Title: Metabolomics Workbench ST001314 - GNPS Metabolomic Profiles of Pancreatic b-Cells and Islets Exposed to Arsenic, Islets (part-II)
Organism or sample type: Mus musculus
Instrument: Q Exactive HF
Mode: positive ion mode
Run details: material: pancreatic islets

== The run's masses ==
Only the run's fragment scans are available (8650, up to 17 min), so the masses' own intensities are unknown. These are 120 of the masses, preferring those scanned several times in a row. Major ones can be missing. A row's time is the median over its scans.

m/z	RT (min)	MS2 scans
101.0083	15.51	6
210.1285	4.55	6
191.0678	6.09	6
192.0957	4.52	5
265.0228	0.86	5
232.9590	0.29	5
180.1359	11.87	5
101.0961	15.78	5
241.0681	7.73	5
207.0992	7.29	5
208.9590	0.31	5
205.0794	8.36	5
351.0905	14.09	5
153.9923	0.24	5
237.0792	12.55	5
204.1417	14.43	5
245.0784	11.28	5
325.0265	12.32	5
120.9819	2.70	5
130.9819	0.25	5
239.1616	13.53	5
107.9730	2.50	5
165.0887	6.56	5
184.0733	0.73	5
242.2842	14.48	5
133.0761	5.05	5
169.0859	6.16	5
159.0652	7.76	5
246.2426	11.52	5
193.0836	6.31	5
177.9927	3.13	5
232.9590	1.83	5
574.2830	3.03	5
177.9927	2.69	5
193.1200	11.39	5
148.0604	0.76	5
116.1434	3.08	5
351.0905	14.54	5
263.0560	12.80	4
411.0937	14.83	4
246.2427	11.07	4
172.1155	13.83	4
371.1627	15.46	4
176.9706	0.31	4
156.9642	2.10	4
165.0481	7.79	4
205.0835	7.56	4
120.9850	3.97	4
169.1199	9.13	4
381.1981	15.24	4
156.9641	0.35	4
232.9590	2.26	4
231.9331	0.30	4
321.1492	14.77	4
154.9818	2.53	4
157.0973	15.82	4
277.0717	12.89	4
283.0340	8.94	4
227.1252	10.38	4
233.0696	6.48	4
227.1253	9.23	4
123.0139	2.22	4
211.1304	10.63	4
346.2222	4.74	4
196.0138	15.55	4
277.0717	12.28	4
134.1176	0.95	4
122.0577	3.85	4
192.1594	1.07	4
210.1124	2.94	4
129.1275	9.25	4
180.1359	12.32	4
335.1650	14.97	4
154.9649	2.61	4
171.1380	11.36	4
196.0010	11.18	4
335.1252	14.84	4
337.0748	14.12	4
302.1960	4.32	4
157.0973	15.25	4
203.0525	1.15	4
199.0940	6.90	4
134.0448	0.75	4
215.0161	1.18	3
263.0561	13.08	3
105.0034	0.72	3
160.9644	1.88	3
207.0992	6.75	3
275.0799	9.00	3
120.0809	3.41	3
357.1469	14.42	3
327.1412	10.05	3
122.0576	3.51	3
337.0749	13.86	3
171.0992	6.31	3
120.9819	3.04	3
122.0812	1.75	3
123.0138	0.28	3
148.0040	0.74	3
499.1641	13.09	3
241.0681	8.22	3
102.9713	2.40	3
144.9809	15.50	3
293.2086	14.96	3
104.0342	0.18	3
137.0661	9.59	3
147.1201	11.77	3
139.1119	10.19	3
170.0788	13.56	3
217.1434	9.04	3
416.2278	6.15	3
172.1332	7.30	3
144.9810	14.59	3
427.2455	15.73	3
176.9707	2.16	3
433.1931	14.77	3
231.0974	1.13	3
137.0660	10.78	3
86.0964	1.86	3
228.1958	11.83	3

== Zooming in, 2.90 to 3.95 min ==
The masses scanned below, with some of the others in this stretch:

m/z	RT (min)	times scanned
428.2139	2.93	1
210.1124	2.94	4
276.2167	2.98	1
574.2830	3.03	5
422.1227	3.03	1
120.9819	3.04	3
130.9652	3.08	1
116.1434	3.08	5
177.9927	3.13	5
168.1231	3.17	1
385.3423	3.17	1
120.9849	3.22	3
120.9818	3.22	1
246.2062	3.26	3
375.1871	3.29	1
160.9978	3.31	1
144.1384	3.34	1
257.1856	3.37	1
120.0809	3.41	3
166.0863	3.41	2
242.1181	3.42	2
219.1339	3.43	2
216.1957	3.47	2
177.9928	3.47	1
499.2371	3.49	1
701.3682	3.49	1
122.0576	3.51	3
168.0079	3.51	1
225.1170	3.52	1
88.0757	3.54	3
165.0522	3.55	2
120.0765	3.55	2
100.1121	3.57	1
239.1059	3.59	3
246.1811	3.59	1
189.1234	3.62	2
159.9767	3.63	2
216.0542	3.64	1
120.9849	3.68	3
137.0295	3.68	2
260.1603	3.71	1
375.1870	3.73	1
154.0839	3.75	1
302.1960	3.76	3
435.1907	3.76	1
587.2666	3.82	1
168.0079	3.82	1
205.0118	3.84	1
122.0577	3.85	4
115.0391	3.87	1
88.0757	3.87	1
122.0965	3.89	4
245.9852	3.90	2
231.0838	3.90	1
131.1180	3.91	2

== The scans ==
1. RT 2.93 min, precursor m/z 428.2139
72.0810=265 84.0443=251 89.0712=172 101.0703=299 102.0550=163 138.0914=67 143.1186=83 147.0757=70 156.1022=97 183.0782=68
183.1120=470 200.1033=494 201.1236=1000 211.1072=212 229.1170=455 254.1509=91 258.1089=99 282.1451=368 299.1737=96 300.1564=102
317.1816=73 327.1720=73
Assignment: The ion is C18H30N5O7+.
Assigned peaks: 72.0810 C4H10N+; 84.0443 C4H6NO+; 89.0712 C3H9N2O+; 101.0703 C4H9N2O+; 102.0550 C4H8NO2+; 138.0914 C8H12NO+; 143.1186 C7H15N2O+; 147.0757 C5H11N2O3+; 156.1022 C8H14NO2+; 183.1120 C9H15N2O2+; 200.1033 C8H14N3O3+; 201.1236 C9H17N2O3+; 211.1072 C10H15N2O3+; 229.1170 C8H15N5O3+•; 258.1089 C10H16N3O5+; 282.1451 C13H20N3O4+; 300.1564 C15H24O6+•; 317.1816 C13H25N4O5+

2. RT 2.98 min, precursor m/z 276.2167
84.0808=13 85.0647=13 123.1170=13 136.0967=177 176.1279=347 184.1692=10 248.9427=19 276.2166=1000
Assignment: Tentative composition C14H30NO4+.
Assigned peaks: 136.0967 C5H14NO3+; 176.1279 C8H18NO3+; 276.2166 precursor

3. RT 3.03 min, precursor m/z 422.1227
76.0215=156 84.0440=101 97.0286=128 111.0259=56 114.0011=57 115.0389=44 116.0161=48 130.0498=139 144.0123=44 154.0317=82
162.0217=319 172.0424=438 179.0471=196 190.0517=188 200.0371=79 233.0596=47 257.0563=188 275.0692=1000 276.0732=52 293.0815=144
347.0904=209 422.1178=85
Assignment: Ion C15H24N3O9S+, likely [M+H]+ of C15H23N3O9S; structure open. Likely class: Carboxylic acids and derivatives.
Assigned peaks: 76.0215 C2H6NS+; 84.0440 C4H6NO+; 97.0286 C5H5O2+; 111.0259 C6H7S+; 114.0011 C4H4NOS+; 115.0389 C5H7O3+; 116.0161 C4H6NOS+; 130.0498 C5H8NO3+; 154.0317 C7H8NOS+; 162.0217 C5H8NO3S+; 172.0424 C7H10NO2S+; 200.0371 C8H10NO3S+; 233.0596 C8H13N2O4S+; 275.0692 C10H15N2O5S+; 347.0904 C13H19N2O7S+ (loss of C2H5NO2); 422.1178 precursor

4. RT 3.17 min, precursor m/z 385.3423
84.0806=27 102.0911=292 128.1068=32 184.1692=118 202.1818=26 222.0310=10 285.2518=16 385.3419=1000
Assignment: Ion C22H45N2O3+, likely [M+H]+ of C22H44N2O3; structure open.
Assigned peaks: 84.0806 C5H10N+; 102.0911 C5H12NO+; 128.1068 C7H14NO+; 184.1692 C11H22NO+; 385.3419 precursor

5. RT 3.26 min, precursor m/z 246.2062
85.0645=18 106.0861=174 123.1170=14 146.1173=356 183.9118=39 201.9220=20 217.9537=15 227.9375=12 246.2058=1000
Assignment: Ion C13H28NO3+, likely [M+H]+ of C13H27NO3; structure open.
Structure candidates for C13H27NO3 [M+H]+, most likely first: CC(C)(O)CON1C(C)(C)CC(O)CC1(C)C (0.18); CC1(C)CC(O)CC(C)(C)N1CCOCCO (in silico) (0.11); CC1(C)CC(O)CC(C)(C)N1C(C)(O)CCO (0.05); something else (0.66)
Assigned peaks: 85.0645 C5H9O+; 106.0861 C4H12NO2+; 146.1173 C7H16NO2+; 246.2058 precursor

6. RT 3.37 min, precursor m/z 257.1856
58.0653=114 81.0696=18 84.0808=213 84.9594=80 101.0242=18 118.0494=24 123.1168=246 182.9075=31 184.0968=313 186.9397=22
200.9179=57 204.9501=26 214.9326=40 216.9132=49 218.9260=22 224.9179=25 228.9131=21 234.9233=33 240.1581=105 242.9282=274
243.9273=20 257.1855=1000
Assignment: Ion C13H25N2O3+, likely [M+H]+ of C13H24N2O3; structure open.
Structure candidates for C13H24N2O3 [M+H]+, most likely first: CC1(C)CC(NC(=O)CCC(=O)O)CC(C)(C)N1 (0.49); something else (0.51)
Assigned peaks: 58.0653 C3H8N+; 81.0696 C6H9+; 84.0808 C5H10N+; 101.0242 C4H5O3+; 118.0494 C4H8NO3+; 123.1168 C9H15+; 184.0968 C9H14NO3+ (loss of C4H11N); 257.1855 precursor

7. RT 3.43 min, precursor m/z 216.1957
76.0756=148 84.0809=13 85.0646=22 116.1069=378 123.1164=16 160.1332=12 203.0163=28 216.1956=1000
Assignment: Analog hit: 4-Hydroxy-1-(2-hydroxyethyl)-2,2,6,6-tetramethylpiperidine | CC1(C)CC(O)CC(C)(C)N1CCO | [M+H]+ | delta +14.0157 | +CH2. Likely C12H25NO2, observed as [M+H]+. The formula is firmer than the structure.
Assigned peaks: 76.0756 C3H10NO+; 84.0809 C5H10N+; 85.0646 C5H9O+; 116.1069 C6H14NO+; 123.1164 C9H15+; 216.1956 precursor

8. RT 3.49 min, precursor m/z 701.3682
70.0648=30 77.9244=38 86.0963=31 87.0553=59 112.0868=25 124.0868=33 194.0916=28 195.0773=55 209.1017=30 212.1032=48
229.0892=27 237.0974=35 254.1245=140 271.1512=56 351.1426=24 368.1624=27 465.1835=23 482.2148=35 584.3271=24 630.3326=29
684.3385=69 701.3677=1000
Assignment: Ion C27H49N12O10+, likely [M+H]+ of C27H48N12O10; structure open.
Assigned peaks: 70.0648 C4H8N+; 86.0963 C5H12N+; 87.0553 C3H7N2O+; 112.0868 C5H10N3+; 124.0868 C6H10N3+; 194.0916 C9H12N3O2+; 209.1017 C8H17O6+; 212.1032 C9H14N3O3+; 254.1245 C10H16N5O3+; 271.1512 C10H19N6O3+; 465.1835 C18H25N8O7+; 701.3677 precursor

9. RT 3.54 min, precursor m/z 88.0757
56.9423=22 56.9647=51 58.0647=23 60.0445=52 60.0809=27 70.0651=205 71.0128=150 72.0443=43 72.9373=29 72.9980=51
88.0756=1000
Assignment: The ion is C4H10NO+. Possibly formed in the source.
Assigned peaks: 58.0647 C3H8N+ (loss of CH2O); 60.0445 C2H6NO+ (loss of C2H4); 60.0809 C3H10N+ (loss of CO); 70.0651 C4H8N+ (loss of H2O); 72.0443 C3H6NO+ (loss of CH4); 88.0756 precursor

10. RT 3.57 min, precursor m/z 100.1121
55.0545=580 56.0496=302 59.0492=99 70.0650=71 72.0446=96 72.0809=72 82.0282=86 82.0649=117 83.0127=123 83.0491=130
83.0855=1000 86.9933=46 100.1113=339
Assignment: Ion C6H14N+, likely [M+H]+ of C6H13N; structure open. Likely class: Organonitrogen compounds.
Structure candidates for C6H13N [M+H]+, most likely first: Cyclohexylamine, NC1CCCCC1 (0.40); something else (0.60)
Assigned peaks: 55.0545 C4H7+ (loss of C2H7N); 56.0496 C3H6N+ (loss of C3H8); 70.0650 C4H8N+ (loss of C2H6); 72.0809 C4H10N+ (loss of C2H4); 83.0855 C6H11+ (loss of NH3); 100.1113 precursor

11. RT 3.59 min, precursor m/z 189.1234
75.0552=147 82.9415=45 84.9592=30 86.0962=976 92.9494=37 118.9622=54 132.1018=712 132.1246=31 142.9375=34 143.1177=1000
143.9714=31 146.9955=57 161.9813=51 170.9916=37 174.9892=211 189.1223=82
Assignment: Ion C8H17N2O3+, likely [M+H]+ of C8H16N2O3; structure open. Likely class: Carboxylic acids and derivatives.
Structure candidates for C8H16N2O3 [M+H]+, most likely first: Gly-Ile, CCC(C)C(NC(=O)CN)C(=O)O (0.15); Gly-Leu, CC(C)CC(NC(=O)CN)C(=O)O (0.12); something else (0.73)
Assigned peaks: 75.0552 C2H7N2O+; 86.0962 C5H12N+; 132.1018 C6H14NO2+ (loss of C2H3NO); 143.1177 C7H15N2O+ (loss of CH2O2); 189.1223 precursor

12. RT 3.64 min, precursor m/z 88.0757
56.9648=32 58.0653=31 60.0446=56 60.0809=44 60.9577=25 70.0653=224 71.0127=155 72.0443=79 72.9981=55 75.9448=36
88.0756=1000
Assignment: The ion is C4H10NO+. Possibly formed in the source.
Assigned peaks: 58.0653 C3H8N+ (loss of CH2O); 60.0446 C2H6NO+ (loss of C2H4); 60.0809 C3H10N+ (loss of CO); 70.0653 C4H8N+ (loss of H2O); 72.0443 C3H6NO+ (loss of CH4); 88.0756 precursor

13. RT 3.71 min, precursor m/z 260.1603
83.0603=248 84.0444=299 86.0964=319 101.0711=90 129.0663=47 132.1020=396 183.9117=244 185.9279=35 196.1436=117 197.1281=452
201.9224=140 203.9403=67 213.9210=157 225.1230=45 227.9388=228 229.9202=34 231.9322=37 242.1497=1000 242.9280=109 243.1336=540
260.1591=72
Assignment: Ion C11H22N3O4+, likely [M+H]+ of C11H21N3O4; structure open. Likely class: Carboxylic acids and derivatives.
Structure candidates for C11H21N3O4 [M+H]+, most likely first: Gln-Ile, CCC(C)C(NC(=O)C(N)CCC(N)=O)C(=O)O (0.10); Gln-Leu, CC(C)CC(NC(=O)C(N)CCC(N)=O)C(=O)O (0.06); something else (0.84)
Assigned peaks: 83.0603 C4H7N2+; 84.0444 C4H6NO+; 86.0964 C5H12N+; 101.0711 C4H9N2O+; 129.0663 C5H9N2O2+; 132.1020 C6H14NO2+; 196.1436 C10H18N3O+ (loss of CH2O2 + H2O); 197.1281 C10H17N2O2+ (loss of CH5NO2); 225.1230 C11H17N2O3+ (loss of H2O + NH3); 242.1497 C11H20N3O3+ (loss of H2O); 243.1336 C11H19N2O4+ (loss of NH3); 260.1591 precursor

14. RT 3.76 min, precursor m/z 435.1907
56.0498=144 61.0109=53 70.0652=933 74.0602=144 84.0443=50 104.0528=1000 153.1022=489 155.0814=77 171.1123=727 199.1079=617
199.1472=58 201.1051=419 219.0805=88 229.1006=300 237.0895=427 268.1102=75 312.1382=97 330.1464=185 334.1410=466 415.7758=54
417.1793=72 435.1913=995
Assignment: Ion C17H31N4O7S+, likely [M+H]+ of C17H30N4O7S; structure open. Likely class: Polypeptides.
Structure candidates for C17H30N4O7S [M+H]+, most likely first: CSCCC(NC(=O)C1CCCN1C(=O)C(N)C(C)O)C(=O)NC(CO)C(=O)O (in silico) (0.22); something else (0.78)
Assigned peaks: 56.0498 C3H6N+; 61.0109 C2H5S+; 70.0652 C4H8N+; 74.0602 C3H8NO+; 84.0443 C4H6NO+; 104.0528 C4H10NS+; 153.1022 C8H13N2O+; 155.0814 C7H11N2O2+; 171.1123 C8H15N2O2+; 199.1079 C9H15N2O3+; 199.1472 C15H19+; 201.1051 C9H17N2OS+; 229.1006 C10H17N2O2S+; 268.1102 C12H18N3O2S+; 312.1382 C14H22N3O3S+; 417.1793 C17H29N4O6S+ (loss of H2O); 435.1913 precursor

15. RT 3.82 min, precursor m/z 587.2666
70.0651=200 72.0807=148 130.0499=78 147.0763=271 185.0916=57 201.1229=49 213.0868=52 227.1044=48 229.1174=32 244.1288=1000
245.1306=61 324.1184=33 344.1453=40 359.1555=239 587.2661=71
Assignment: Ion C24H39N6O11+, likely [M+H]+ of C24H38N6O11; structure open. Likely class: Polypeptides.
Structure candidates for C24H38N6O11 [M+H]+, most likely first: CC(C)C(N)C(=O)NC(CCC(=O)O)C(=O)NC(CC(=O)O)C(=O)N1CCCC1C(=O)NC(CCC(N)=O)C(=O)O (in silico) (0.13); something else (0.87)
Assigned peaks: 70.0651 C4H8N+; 72.0807 C4H10N+; 130.0499 C5H8NO3+; 147.0763 C5H11N2O3+; 185.0916 C8H13N2O3+; 201.1229 C9H17N2O3+; 213.0868 C9H13N2O4+; 227.1044 C11H11N6+; 244.1288 C10H18N3O4+; 344.1453 C14H22N3O7+; 587.2661 precursor

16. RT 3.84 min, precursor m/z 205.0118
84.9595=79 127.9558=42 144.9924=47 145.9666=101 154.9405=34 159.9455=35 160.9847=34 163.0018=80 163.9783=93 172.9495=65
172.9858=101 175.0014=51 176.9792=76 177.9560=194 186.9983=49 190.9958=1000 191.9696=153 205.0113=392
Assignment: Likely inorganic or metal-containing ion.

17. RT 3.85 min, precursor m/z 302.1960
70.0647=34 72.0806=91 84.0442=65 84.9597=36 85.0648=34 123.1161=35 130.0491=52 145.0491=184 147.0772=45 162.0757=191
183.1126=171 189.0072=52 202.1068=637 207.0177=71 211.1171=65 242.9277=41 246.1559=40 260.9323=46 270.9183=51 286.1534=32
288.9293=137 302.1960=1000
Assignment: Tentative composition C15H28NO5+.
Structure candidates for C15H27NO5 [M+H]+, most likely first: CC1(C)CC(O)CC(C)(C)N1CCOC(=O)CCC(=O)O (0.32); CC1(C)CC(O)CC(C)(C)N1C(CCCC(=O)O)C(=O)O (in silico) (0.06); CC1(C)CC(O)CC(C)(C)N1CCOC(=O)CCOC=O (0.05); something else (0.57)
Assigned peaks: 70.0647 C4H8N+; 72.0806 C4H10N+; 84.0442 C4H6NO+; 85.0648 C5H9O+; 123.1161 C9H15+; 130.0491 C5H8NO3+; 145.0491 C6H9O4+; 162.0757 C6H12NO4+; 202.1068 C9H16NO4+; 302.1960 precursor

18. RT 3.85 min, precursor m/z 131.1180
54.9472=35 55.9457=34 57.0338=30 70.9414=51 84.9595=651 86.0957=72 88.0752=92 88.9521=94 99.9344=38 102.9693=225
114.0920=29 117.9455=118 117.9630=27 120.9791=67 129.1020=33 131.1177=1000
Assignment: Likely inorganic or metal-containing ion.

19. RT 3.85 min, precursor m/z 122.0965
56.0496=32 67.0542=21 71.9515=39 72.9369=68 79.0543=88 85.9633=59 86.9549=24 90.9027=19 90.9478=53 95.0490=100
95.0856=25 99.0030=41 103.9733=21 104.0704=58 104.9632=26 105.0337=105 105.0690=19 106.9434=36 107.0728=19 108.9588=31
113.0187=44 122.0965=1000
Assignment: Tentative composition C8H12N+. A better scan would help confirm this.

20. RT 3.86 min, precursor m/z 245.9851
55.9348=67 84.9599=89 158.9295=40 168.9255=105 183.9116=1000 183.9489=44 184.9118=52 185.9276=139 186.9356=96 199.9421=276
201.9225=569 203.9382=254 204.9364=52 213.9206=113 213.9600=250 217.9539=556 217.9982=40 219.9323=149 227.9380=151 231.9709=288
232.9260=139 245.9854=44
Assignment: Likely inorganic or metal-containing ion.

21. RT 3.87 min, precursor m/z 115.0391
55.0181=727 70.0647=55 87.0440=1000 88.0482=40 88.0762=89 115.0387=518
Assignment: The ion is C5H7O3+.
Structure candidates for C5H8O4 [M+H-H2O]+, most likely first: Glutaric acid, O=C(O)CCCC(=O)O (0.18); 4-Methoxy-4-oxobutanoic acid, COC(=O)CCC(=O)O (0.05); something else (0.77)
Assigned peaks: 55.0181 C3H3O+ (loss of C2H4O2); 87.0440 C4H7O2+ (loss of CO); 115.0387 precursor

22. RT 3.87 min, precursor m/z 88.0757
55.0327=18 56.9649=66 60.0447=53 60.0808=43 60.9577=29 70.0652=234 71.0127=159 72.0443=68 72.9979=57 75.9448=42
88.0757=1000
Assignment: Ion C4H10NO+, likely [M+H]+ of C4H9NO; structure open.
Structure candidates for C4H9NO [M+H]+, most likely first: Dimethylacetamide, CC(=O)N(C)C (0.31); Isobutyramide, CC(C)C(N)=O (0.06); something else (0.63)
Assigned peaks: 60.0447 C2H6NO+ (loss of C2H4); 60.0808 C3H10N+ (loss of CO); 70.0652 C4H8N+ (loss of H2O); 72.0443 C3H6NO+ (loss of CH4); 88.0757 precursor

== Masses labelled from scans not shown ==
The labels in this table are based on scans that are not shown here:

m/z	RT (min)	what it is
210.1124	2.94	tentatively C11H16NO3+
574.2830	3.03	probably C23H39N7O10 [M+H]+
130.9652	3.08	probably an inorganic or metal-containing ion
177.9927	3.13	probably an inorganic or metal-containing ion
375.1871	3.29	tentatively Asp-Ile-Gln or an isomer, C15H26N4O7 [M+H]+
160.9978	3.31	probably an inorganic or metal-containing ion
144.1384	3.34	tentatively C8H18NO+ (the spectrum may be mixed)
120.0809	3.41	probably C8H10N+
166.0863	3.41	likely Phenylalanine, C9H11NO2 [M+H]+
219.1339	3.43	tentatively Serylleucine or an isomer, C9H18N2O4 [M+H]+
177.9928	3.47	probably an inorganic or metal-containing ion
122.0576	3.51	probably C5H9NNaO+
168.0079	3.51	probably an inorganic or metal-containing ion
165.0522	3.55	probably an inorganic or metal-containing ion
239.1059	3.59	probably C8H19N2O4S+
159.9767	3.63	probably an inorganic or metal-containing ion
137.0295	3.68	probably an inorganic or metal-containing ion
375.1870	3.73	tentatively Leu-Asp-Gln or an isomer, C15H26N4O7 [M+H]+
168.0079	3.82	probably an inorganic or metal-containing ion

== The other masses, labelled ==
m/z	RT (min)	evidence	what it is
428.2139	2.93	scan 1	C18H30N5O7+
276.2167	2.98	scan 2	tentatively C14H30NO4+
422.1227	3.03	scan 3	probably C15H23N3O9S [M+H]+
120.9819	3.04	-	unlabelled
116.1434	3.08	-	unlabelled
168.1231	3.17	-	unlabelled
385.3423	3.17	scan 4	probably C22H44N2O3 [M+H]+
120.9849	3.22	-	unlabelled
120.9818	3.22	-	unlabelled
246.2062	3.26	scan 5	probably C13H27NO3 [M+H]+
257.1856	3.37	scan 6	probably C13H24N2O3 [M+H]+
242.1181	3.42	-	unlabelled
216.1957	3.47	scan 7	probably C12H25NO2 [M+H]+
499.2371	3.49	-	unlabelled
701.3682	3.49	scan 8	probably C27H48N12O10 [M+H]+
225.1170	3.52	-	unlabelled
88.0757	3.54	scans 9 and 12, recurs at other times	C4H10NO+ (perhaps background, or a peak's tail)
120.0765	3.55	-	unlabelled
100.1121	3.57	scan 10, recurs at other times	probably C6H13N [M+H]+ (perhaps background, or a peak's tail)
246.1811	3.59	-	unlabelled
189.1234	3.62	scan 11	probably C8H16N2O3 [M+H]+
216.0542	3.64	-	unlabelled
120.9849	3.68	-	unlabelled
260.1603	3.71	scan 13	probably C11H21N3O4 [M+H]+
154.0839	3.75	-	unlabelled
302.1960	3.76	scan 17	tentatively C15H28NO5+
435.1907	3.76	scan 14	probably C17H30N4O7S [M+H]+
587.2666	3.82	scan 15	probably C24H38N6O11 [M+H]+
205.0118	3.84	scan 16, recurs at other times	probably an inorganic or metal-containing ion (perhaps background, or a peak's tail)
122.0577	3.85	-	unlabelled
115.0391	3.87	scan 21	C5H7O3+
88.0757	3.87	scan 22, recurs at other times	probably C4H9NO [M+H]+ (perhaps background, or a peak's tail)
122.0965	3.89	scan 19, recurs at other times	tentatively C8H12N+ (perhaps background, or a peak's tail)
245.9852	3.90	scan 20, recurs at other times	probably an inorganic or metal-containing ion (perhaps background, or a peak's tail)
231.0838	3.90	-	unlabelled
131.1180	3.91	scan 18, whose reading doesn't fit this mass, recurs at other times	unlabelled (perhaps background, or a peak's tail)